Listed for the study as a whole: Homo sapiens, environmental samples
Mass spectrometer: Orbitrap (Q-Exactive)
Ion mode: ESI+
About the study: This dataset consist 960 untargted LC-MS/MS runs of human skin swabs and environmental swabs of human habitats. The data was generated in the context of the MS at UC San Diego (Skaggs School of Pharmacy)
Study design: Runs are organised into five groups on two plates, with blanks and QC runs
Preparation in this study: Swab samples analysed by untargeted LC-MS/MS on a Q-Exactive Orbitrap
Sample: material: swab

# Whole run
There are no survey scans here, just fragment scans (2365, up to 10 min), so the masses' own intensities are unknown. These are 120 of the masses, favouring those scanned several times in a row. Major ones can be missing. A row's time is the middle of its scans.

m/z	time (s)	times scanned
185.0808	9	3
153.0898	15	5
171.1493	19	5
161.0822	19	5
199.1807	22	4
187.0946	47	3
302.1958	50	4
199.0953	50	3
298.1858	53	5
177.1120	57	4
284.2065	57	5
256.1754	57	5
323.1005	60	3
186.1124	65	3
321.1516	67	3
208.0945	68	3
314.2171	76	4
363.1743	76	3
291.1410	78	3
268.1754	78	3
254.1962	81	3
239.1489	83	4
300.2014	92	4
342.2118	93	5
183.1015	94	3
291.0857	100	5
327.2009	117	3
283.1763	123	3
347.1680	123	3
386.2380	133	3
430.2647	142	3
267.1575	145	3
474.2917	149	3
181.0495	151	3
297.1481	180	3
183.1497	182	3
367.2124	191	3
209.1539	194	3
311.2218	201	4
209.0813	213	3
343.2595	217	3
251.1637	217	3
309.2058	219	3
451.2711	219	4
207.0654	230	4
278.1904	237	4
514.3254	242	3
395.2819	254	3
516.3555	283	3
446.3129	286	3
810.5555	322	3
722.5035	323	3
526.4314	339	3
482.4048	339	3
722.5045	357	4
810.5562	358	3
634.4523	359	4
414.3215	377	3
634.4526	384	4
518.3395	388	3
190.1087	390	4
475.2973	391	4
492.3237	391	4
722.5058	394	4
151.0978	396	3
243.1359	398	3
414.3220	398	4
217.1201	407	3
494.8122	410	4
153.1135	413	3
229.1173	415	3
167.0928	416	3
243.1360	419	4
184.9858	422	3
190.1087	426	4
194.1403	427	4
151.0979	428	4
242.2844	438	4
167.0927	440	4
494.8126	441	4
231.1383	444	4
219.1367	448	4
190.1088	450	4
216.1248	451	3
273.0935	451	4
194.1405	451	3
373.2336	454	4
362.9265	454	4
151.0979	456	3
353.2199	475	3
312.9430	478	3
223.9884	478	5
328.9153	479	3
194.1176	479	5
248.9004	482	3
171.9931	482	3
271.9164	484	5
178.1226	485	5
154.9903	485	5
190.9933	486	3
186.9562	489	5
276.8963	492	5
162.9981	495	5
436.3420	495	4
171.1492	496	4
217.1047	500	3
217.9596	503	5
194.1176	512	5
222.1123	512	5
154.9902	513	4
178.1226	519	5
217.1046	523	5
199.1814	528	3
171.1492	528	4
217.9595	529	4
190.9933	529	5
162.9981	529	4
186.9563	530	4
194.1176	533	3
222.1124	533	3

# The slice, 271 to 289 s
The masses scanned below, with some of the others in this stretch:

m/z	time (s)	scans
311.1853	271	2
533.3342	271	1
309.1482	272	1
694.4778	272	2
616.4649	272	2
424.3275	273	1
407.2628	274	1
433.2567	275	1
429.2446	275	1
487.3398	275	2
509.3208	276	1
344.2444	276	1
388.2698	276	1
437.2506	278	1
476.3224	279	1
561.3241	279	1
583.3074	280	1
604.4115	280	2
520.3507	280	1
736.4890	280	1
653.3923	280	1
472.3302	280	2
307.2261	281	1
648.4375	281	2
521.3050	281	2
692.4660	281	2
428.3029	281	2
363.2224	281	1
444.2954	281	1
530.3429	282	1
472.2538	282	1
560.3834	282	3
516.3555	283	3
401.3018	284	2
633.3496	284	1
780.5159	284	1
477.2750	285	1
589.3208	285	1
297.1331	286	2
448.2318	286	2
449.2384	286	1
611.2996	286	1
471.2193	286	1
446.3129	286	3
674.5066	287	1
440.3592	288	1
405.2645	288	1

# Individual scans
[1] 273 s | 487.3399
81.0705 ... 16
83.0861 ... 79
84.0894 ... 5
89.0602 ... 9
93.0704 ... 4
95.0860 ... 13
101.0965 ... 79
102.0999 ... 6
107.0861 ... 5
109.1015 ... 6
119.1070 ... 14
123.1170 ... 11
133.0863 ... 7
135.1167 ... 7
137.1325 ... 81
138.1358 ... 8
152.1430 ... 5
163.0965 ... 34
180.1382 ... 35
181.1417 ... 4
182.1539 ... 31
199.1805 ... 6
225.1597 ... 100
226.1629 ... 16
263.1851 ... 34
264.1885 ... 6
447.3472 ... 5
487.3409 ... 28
Low-mass fragments fit 152.1430 C10H18N+, 137.1325 C10H17+, 135.1167 C10H15+, 123.1170 C9H15+, 119.1070 C6H15O2+, 109.1015 C8H13+, 101.0965 C6H13O+, 95.0860 C7H11+, 89.0602 C4H9O2+, 83.0861 C6H11+, 81.0705 C6H9+. Formula: undetermined. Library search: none.

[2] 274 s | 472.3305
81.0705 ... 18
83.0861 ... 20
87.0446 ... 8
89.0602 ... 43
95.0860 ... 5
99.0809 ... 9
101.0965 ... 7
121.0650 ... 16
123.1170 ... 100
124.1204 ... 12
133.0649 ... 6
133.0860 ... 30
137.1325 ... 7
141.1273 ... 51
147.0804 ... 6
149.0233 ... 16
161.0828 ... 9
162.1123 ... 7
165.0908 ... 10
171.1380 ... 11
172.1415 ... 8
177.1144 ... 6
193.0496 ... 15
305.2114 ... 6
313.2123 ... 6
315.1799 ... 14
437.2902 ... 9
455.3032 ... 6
Low-mass fragments fit 141.1273 C9H17O+, 137.1325 C10H17+, 123.1170 C9H15+, 121.0650 C8H9O+, 101.0965 C6H13O+, 99.0809 C6H11O+, 95.0860 C7H11+, 89.0602 C4H9O2+, 87.0446 C4H7O2+, 83.0861 C6H11+, 81.0705 C6H9+. Possible markers: 89.0602 (polyethylene glycol unit). Formula: undetermined. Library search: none.

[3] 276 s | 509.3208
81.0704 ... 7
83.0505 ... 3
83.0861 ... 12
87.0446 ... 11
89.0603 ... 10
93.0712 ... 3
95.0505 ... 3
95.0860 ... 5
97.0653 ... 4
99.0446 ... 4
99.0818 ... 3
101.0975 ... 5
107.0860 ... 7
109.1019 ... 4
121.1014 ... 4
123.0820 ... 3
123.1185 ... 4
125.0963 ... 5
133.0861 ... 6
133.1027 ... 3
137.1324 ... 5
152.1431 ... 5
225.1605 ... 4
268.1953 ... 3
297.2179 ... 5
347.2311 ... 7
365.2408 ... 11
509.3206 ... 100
Low-mass fragments fit 152.1431 C10H18N+, 137.1324 C10H17+, 125.0963 C8H13O+, 121.1014 C9H13+, 109.1019 C8H13+, 107.0860 C8H11+, 99.0446 C5H7O2+, 97.0653 C6H9O+, 95.0860 C7H11+, 89.0603 C4H9O2+, 87.0446 C4H7O2+, 83.0861 C6H11+, 81.0704 C6H9+. Possible markers: 89.0603 (polyethylene glycol unit). Candidate ion formulas, none certain: C27H45N2O7+ 0.10. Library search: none.

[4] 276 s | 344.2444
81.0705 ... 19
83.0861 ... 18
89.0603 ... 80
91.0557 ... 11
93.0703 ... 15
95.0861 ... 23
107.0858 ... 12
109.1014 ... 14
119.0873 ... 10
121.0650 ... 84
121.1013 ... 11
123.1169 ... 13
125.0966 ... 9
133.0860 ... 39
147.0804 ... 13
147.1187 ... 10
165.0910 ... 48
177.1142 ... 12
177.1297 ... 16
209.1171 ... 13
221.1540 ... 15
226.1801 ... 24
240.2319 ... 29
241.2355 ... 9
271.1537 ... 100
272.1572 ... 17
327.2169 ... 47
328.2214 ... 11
The ion is C18H34NO5+.
Peak formulas, by exact mass: m/z 327.2169 C18H31O5+ (loss of NH3) | m/z 271.1537 C14H23O5+ (loss of C4H11N) | m/z 240.2319 C15H30NO+ (loss of C3H4O4) | m/z 226.1801 C13H24NO2+ (loss of C5H10O3) | m/z 165.0910 C10H13O2+ | m/z 147.0804 C10H11O+ | m/z 125.0966 C8H13O+ | m/z 123.1169 C9H15+ | m/z 121.1013 C9H13+ | m/z 121.0650 C8H9O+ | m/z 109.1014 C8H13+ | m/z 107.0858 C8H11+ | m/z 95.0861 C7H11+ | m/z 93.0703 C7H9+ | m/z 83.0861 C6H11+ | m/z 81.0705 C6H9+

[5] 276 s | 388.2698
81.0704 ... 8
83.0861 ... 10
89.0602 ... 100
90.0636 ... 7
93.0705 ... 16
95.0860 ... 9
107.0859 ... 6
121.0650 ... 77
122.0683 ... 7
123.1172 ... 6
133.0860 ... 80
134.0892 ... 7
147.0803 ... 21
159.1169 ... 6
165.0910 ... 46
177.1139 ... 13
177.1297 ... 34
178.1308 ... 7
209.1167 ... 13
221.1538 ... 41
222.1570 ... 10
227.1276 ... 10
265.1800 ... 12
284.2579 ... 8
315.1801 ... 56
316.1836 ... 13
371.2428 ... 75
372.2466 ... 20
Ion C20H38NO6+, likely [M+NH4]+ of C20H34O6; structure open.
Structure candidates for C20H34O6 [M+NH4]+, most likely first: CC(C)(C)c1ccc(OCCOCCOCCOCCOCCO)cc1 (in silico) (0.16) | other (0.84)
Peak formulas, by exact mass: m/z 371.2428 C20H35O6+ (loss of NH3) | m/z 315.1801 C16H27O6+ (loss of C4H11N) | m/z 284.2579 C17H34NO2+ (loss of C3H4O4) | m/z 227.1276 C12H19O4+ (loss of C8H19NO2) | m/z 209.1167 C12H17O3+ | m/z 165.0910 C10H13O2+ | m/z 159.1169 C12H15+ | m/z 147.0803 C10H11O+ | m/z 123.1172 C9H15+ | m/z 121.0650 C8H9O+ | m/z 107.0859 C8H11+ | m/z 95.0860 C7H11+ | m/z 93.0705 C7H9+ | m/z 89.0602 C4H9O2+ | m/z 83.0861 C6H11+ | m/z 81.0704 C6H9+

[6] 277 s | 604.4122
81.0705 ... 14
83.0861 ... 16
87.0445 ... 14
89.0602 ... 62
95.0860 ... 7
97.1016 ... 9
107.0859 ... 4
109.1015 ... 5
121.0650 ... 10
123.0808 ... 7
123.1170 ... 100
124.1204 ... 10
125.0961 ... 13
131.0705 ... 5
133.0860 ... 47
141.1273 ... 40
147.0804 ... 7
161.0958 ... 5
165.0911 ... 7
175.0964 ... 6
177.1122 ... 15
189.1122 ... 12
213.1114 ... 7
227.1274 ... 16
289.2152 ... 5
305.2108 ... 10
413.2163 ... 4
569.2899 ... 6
Low-mass fragments fit 141.1273 C9H17O+, 131.0705 C6H11O3+, 125.0961 C8H13O+, 123.1170 C9H15+, 123.0808 C8H11O+, 121.0650 C8H9O+, 109.1015 C8H13+, 97.1016 C7H13+, 95.0860 C7H11+, 89.0602 C4H9O2+, 87.0445 C4H7O2+, 83.0861 C6H11+, 81.0705 C6H9+. Possible markers: 89.0602 (polyethylene glycol unit). Formula: undetermined. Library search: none.

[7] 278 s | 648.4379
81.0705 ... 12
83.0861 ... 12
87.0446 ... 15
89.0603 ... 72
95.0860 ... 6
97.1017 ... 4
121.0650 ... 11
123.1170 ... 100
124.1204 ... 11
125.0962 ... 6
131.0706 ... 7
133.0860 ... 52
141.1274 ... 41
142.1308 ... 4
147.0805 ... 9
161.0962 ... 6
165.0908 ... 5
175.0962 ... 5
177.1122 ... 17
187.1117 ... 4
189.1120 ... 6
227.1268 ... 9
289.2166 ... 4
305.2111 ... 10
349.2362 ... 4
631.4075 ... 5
Low-mass fragments fit 141.1274 C9H17O+, 131.0706 C6H11O3+, 125.0962 C8H13O+, 123.1170 C9H15+, 121.0650 C8H9O+, 95.0860 C7H11+, 89.0603 C4H9O2+, 87.0446 C4H7O2+, 83.0861 C6H11+, 81.0705 C6H9+. Possible markers: 89.0603 (polyethylene glycol unit). Formula: undetermined. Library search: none.

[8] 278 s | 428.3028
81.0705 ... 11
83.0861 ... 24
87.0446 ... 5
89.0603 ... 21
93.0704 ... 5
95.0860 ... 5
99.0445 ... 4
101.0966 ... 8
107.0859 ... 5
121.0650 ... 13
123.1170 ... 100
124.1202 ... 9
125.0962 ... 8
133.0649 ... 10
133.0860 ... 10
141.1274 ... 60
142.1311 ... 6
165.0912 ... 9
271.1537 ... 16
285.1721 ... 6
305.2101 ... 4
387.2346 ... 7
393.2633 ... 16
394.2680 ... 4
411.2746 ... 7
Ion C23H42NO6+, likely [M+NH4]+ of C23H38O6; structure open.
Peak formulas, by exact mass: m/z 411.2746 C23H39O6+ (loss of NH3) | m/z 393.2633 C23H37O5+ (loss of H2O + NH3) | m/z 271.1537 C14H23O5+ (loss of C9H19NO) | m/z 165.0912 C10H13O2+ | m/z 141.1274 C9H17O+ | m/z 133.0649 C9H9O+ | m/z 125.0962 C8H13O+ | m/z 123.1170 C9H15+ | m/z 121.0650 C8H9O+ | m/z 107.0859 C8H11+ | m/z 101.0966 C6H13O+ | m/z 99.0445 C5H7O2+ | m/z 95.0860 C7H11+ | m/z 93.0704 C7H9+ | m/z 87.0446 C4H7O2+ | m/z 83.0861 C6H11+ | m/z 81.0705 C6H9+

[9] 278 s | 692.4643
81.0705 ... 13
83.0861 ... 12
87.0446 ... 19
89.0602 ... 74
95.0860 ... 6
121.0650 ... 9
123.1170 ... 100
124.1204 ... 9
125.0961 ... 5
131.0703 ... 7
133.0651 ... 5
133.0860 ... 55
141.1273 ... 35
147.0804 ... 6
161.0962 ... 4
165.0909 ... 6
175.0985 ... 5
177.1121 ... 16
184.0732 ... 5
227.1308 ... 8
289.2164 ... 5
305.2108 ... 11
Low-mass fragments fit 141.1273 C9H17O+, 131.0703 C6H11O3+, 125.0961 C8H13O+, 123.1170 C9H15+, 121.0650 C8H9O+, 95.0860 C7H11+, 89.0602 C4H9O2+, 87.0446 C4H7O2+, 83.0861 C6H11+, 81.0705 C6H9+. Possible markers: 89.0602 (polyethylene glycol unit). Formula: undetermined. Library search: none.

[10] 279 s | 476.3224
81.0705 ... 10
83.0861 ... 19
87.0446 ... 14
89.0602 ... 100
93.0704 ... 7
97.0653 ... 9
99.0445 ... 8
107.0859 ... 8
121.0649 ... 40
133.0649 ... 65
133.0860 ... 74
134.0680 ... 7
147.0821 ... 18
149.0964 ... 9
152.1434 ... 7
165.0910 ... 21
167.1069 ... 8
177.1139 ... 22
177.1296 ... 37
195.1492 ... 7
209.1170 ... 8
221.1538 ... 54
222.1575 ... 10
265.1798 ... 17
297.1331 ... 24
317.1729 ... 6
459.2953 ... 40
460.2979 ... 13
Ion C24H46NO8+, likely [M+NH4]+ of C24H42O8; structure open.
Structure candidates for C24H42O8 [M+NH4]+, most likely first: CC(C)(C)c1ccc(OCCOCCOCCOCCOCCOCCOCCO)cc1 (in silico) (0.12) | CCC(C)c1ccc(OCCOCCOCCOCCOCCOCCOCCO)cc1 (in silico) (0.03) | other (0.85)
Peak formulas, by exact mass: m/z 459.2953 C24H43O8+ (loss of NH3) | m/z 221.1538 C14H21O2+ | m/z 209.1170 C12H17O3+ | m/z 167.1069 C10H15O2+ | m/z 165.0910 C10H13O2+ | m/z 152.1434 C10H18N+ | m/z 149.0964 C10H13O+ | m/z 133.0649 C9H9O+ | m/z 121.0649 C8H9O+ | m/z 107.0859 C8H11+ | m/z 99.0445 C5H7O2+ | m/z 97.0653 C6H9O+ | m/z 93.0704 C7H9+ | m/z 89.0602 C4H9O2+ | m/z 87.0446 C4H7O2+ | m/z 83.0861 C6H11+ | m/z 81.0705 C6H9+

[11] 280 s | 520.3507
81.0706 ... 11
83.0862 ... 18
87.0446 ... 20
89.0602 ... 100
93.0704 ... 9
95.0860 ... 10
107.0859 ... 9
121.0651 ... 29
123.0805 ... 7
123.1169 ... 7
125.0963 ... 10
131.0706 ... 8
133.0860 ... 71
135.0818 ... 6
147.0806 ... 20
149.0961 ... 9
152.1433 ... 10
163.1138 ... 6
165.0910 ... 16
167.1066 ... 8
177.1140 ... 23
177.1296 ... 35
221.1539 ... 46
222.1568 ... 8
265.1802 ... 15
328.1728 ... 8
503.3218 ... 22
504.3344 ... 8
Ion C26H50NO9+, likely [M+NH4]+ of C26H46O9; structure open.
Peak formulas, by exact mass: m/z 503.3218 C26H47O9+ (loss of NH3) | m/z 265.1802 C16H25O3+ | m/z 221.1539 C14H21O2+ | m/z 167.1066 C10H15O2+ | m/z 165.0910 C10H13O2+ | m/z 152.1433 C10H18N+ | m/z 149.0961 C10H13O+ | m/z 147.0806 C10H11O+ | m/z 131.0706 C6H11O3+ | m/z 125.0963 C8H13O+ | m/z 123.1169 C9H15+ | m/z 123.0805 C8H11O+ | m/z 121.0651 C8H9O+ | m/z 107.0859 C8H11+ | m/z 95.0860 C7H11+ | m/z 93.0704 C7H9+ | m/z 89.0602 C4H9O2+ | m/z 87.0446 C4H7O2+ | m/z 83.0862 C6H11+ | m/z 81.0706 C6H9+

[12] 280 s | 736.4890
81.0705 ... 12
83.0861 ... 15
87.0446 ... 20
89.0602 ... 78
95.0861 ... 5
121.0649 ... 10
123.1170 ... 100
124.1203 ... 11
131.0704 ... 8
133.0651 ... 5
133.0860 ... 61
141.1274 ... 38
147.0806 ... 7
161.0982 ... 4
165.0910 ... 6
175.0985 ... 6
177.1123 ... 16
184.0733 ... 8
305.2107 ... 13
Low-mass fragments fit 141.1274 C9H17O+, 131.0704 C6H11O3+, 123.1170 C9H15+, 121.0649 C8H9O+, 89.0602 C4H9O2+, 87.0446 C4H7O2+, 83.0861 C6H11+, 81.0705 C6H9+. Possible markers: 89.0602 (polyethylene glycol unit). Candidate ion formulas, none certain: C39H72NNaO8P+ 0.20. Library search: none.

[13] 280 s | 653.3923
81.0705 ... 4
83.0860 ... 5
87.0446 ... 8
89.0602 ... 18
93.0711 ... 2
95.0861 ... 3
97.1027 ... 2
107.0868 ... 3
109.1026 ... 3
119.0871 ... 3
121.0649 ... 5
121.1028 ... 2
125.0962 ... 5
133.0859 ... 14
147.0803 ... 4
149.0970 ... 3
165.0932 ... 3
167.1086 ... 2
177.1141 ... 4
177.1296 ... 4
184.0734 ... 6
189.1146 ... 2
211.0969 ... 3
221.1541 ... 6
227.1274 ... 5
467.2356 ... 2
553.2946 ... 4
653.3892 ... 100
Low-mass fragments fit 149.0970 C10H13O+, 125.0962 C8H13O+, 121.0649 C8H9O+, 95.0861 C7H11+, 89.0602 C4H9O2+, 87.0446 C4H7O2+, 83.0860 C6H11+, 81.0705 C6H9+. Possible markers: 89.0602 (polyethylene glycol unit). Formula: undetermined. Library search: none.

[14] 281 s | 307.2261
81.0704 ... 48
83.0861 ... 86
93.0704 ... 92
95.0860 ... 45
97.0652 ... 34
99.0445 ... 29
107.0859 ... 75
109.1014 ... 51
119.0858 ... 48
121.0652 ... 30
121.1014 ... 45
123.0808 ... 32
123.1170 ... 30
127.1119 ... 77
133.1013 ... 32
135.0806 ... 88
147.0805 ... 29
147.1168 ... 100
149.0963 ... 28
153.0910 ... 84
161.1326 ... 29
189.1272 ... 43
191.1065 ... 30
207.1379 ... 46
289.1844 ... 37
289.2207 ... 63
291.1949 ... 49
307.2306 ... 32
Ion C19H31O3+, likely [M+H]+ of C19H30O3; structure open.
Peak formulas, by exact mass: m/z 307.2306 C19H31O3+ (precursor) | m/z 291.1949 C18H27O3+ (loss of CH4) | m/z 207.1379 C13H19O2+ (loss of C6H12O) | m/z 191.1065 C12H15O2+ (loss of C7H16O) | m/z 189.1272 C13H17O+ (loss of C6H14O2) | m/z 161.1326 C12H17+ (loss of C7H14O3) | m/z 153.0910 C9H13O2+ (loss of C10H18O) | m/z 149.0963 C10H13O+ (loss of C9H18O2) | m/z 147.1168 C11H15+ (loss of C8H16O3) | m/z 147.0805 C10H11O+ (loss of C9H20O2) | m/z 135.0806 C9H11O+ (loss of C10H20O2) | m/z 127.1119 C8H15O+ (loss of C11H16O2) | m/z 123.1170 C9H15+ (loss of C10H16O3) | m/z 123.0808 C8H11O+ (loss of C11H20O2) | m/z 121.1014 C9H13+ (loss of C10H18O3) | m/z 121.0652 C8H9O+ (loss of C11H22O2) | m/z 119.0858 C9H11+ (loss of C10H20O3) | m/z 109.1014 C8H13+ (loss of C11H18O3) | m/z 107.0859 C8H11+ | m/z 99.0445 C5H7O2+ | m/z 97.0652 C6H9O+ | m/z 95.0860 C7H11+ | m/z 93.0704 C7H9+ | m/z 83.0861 C6H11+ | m/z 81.0704 C6H9+

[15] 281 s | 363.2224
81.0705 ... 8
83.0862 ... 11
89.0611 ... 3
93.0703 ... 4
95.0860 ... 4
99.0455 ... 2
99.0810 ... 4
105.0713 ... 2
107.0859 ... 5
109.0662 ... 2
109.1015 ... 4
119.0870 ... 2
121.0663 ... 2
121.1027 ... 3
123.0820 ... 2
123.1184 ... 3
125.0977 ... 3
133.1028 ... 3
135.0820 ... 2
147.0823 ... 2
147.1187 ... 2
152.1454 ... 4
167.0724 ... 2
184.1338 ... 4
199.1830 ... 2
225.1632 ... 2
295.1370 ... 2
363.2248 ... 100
Low-mass fragments fit 109.1015 C8H13+, 107.0859 C8H11+, 99.0810 C6H11O+, 95.0860 C7H11+, 93.0703 C7H9+, 83.0862 C6H11+, 81.0705 C6H9+. Formula: undetermined. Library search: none.

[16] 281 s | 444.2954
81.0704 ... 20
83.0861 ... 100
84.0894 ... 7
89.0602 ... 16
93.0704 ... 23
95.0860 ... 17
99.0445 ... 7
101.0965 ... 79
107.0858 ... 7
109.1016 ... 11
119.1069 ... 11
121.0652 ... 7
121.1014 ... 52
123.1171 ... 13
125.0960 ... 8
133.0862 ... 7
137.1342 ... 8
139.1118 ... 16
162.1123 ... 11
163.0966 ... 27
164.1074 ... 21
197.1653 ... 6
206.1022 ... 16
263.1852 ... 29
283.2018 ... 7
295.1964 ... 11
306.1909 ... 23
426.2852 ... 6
Ion C23H42NO7+, likely [M+H]+ of C23H41NO7; structure open.
Peak formulas, by exact mass: m/z 426.2852 C23H40NO6+ (loss of H2O) | m/z 306.1909 C14H28NO6+ (loss of C9H14O) | m/z 263.1852 C13H27O5+ (loss of C10H15NO2) | m/z 206.1022 C8H16NO5+ | m/z 164.1074 C10H14NO+ | m/z 163.0966 C7H15O4+ | m/z 162.1123 C7H16NO3+ | m/z 139.1118 C9H15O+ | m/z 125.0960 C8H13O+ | m/z 123.1171 C9H15+ | m/z 121.1014 C9H13+ | m/z 121.0652 C8H9O+ | m/z 119.1069 C6H15O2+ | m/z 109.1016 C8H13+ | m/z 107.0858 C8H11+ | m/z 101.0965 C6H13O+ | m/z 99.0445 C5H7O2+ | m/z 95.0860 C7H11+ | m/z 93.0704 C7H9+ | m/z 89.0602 C4H9O2+ | m/z 83.0861 C6H11+ | m/z 81.0704 C6H9+

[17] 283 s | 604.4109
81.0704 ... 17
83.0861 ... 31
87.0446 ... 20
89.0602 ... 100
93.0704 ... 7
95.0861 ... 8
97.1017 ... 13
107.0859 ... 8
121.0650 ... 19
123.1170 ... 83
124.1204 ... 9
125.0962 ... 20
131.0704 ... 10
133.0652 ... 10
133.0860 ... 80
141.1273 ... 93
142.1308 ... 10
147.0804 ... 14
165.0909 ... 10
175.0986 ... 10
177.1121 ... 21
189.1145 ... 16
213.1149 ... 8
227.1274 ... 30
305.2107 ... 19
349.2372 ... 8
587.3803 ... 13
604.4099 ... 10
Low-mass fragments fit 131.0704 C6H11O3+, 125.0962 C8H13O+, 123.1170 C9H15+, 121.0650 C8H9O+, 107.0859 C8H11+, 97.1017 C7H13+, 95.0861 C7H11+, 93.0704 C7H9+, 89.0602 C4H9O2+, 87.0446 C4H7O2+, 83.0861 C6H11+, 81.0704 C6H9+. Possible markers: 89.0602 (polyethylene glycol unit). Formula: undetermined. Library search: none.

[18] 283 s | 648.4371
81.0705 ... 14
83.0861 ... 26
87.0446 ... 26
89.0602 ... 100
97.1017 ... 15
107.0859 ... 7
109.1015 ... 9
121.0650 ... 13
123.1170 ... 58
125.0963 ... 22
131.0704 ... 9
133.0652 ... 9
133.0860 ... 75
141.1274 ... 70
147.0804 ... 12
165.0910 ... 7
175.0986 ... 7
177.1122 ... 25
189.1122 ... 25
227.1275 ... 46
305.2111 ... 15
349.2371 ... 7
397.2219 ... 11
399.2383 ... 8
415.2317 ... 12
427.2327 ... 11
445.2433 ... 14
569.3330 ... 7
Low-mass fragments fit 141.1274 C9H17O+, 131.0704 C6H11O3+, 125.0963 C8H13O+, 123.1170 C9H15+, 121.0650 C8H9O+, 109.1015 C8H13+, 107.0859 C8H11+, 97.1017 C7H13+, 89.0602 C4H9O2+, 87.0446 C4H7O2+, 83.0861 C6H11+, 81.0705 C6H9+. Possible markers: 89.0602 (polyethylene glycol unit). Formula: undetermined. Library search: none.

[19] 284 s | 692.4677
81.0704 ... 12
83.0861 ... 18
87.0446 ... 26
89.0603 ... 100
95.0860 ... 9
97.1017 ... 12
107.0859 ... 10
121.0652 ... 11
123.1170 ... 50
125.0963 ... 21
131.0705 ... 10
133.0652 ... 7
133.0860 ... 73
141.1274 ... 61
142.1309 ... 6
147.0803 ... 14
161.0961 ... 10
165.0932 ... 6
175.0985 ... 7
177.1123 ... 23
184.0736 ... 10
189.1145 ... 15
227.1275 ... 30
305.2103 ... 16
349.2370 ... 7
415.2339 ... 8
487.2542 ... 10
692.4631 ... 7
Low-mass fragments fit 141.1274 C9H17O+, 131.0705 C6H11O3+, 125.0963 C8H13O+, 123.1170 C9H15+, 121.0652 C8H9O+, 107.0859 C8H11+, 97.1017 C7H13+, 95.0860 C7H11+, 89.0603 C4H9O2+, 87.0446 C4H7O2+, 83.0861 C6H11+, 81.0704 C6H9+. Possible markers: 89.0603 (polyethylene glycol unit). Formula: undetermined. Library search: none.

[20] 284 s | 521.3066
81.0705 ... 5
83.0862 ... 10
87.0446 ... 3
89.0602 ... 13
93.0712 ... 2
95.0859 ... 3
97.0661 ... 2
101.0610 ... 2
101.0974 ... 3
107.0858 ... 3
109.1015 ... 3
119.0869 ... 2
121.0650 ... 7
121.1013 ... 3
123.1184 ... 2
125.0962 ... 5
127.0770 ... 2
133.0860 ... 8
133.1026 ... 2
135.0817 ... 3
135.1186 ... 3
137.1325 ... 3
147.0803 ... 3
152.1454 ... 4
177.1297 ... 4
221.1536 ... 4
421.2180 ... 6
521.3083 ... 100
Low-mass fragments fit 137.1325 C10H17+, 125.0962 C8H13O+, 121.1013 C9H13+, 121.0650 C8H9O+, 109.1015 C8H13+, 107.0858 C8H11+, 95.0859 C7H11+, 89.0602 C4H9O2+, 87.0446 C4H7O2+, 83.0862 C6H11+, 81.0705 C6H9+. Possible markers: 89.0602 (polyethylene glycol unit). Candidate ion formulas, none certain: C24H45N2O10+ 0.34. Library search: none.

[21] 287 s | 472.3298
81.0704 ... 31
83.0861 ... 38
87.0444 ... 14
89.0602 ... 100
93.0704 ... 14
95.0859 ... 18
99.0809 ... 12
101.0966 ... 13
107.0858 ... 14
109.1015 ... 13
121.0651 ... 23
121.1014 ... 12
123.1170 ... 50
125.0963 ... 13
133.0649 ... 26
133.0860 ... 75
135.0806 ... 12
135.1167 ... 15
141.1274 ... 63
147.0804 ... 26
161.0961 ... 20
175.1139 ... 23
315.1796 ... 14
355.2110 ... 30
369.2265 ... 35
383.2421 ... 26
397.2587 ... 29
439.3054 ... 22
Ion C25H46NO7+, likely [M+NH4]+ of C25H42O7; structure open. Class: Benzene and substituted derivatives.
Peak formulas, by exact mass: m/z 397.2587 C22H37O6+ (loss of C3H9NO) | m/z 383.2421 C21H35O6+ (loss of C4H11NO) | m/z 369.2265 C20H33O6+ (loss of C5H13NO) | m/z 355.2110 C19H31O6+ (loss of C6H15NO) | m/z 315.1796 C16H27O6+ (loss of C9H19NO) | m/z 161.0961 C11H13O+ | m/z 147.0804 C10H11O+ | m/z 141.1274 C9H17O+ | m/z 135.1167 C10H15+ | m/z 135.0806 C9H11O+ | m/z 133.0649 C9H9O+ | m/z 125.0963 C8H13O+ | m/z 123.1170 C9H15+ | m/z 121.1014 C9H13+ | m/z 121.0651 C8H9O+ | m/z 109.1015 C8H13+ | m/z 107.0858 C8H11+ | m/z 101.0966 C6H13O+ | m/z 99.0809 C6H11O+ | m/z 95.0859 C7H11+ | m/z 93.0704 C7H9+ | m/z 87.0444 C4H7O2+ | m/z 83.0861 C6H11+ | m/z 81.0704 C6H9+

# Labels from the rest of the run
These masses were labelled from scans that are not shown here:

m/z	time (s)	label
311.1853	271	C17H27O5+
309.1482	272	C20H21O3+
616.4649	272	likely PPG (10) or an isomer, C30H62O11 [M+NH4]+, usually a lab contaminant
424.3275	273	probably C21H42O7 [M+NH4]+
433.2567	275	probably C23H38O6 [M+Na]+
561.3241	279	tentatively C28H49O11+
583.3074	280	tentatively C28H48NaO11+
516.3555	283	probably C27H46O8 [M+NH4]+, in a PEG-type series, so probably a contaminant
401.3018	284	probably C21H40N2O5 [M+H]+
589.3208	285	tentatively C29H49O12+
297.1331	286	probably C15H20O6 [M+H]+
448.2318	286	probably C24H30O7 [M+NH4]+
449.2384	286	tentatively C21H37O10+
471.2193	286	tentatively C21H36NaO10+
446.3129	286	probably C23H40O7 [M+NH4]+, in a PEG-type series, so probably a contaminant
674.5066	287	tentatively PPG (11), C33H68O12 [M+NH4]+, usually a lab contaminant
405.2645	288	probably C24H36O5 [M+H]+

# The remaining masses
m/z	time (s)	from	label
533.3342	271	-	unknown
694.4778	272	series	probably a PEG-type polymer or detergent, one of a series with steps of C2H4O
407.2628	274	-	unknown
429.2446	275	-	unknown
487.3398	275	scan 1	unknown
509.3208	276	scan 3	unknown
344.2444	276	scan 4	C18H34NO5+
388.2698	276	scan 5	probably C20H34O6 [M+NH4]+
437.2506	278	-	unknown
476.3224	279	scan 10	probably C24H42O8 [M+NH4]+
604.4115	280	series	probably a PEG-type polymer or detergent, one of a series with steps of C2H4O
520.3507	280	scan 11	probably C26H46O9 [M+NH4]+
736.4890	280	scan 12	unknown
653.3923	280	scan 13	unknown
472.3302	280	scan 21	probably C25H42O7 [M+NH4]+, in a PEG-type series, so probably a contaminant
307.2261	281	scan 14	probably C19H30O3 [M+H]+
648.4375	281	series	probably a PEG-type polymer or detergent, one of a series with steps of C2H4O
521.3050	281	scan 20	unknown
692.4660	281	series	probably a PEG-type polymer or detergent, one of a series with steps of C2H4O
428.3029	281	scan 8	probably C23H38O6 [M+NH4]+, in a PEG-type series, so probably a contaminant
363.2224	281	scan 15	unknown
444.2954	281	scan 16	probably C23H41NO7 [M+H]+
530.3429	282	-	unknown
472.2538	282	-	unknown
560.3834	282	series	probably a PEG-type polymer or detergent, one of a series with steps of C2H4O
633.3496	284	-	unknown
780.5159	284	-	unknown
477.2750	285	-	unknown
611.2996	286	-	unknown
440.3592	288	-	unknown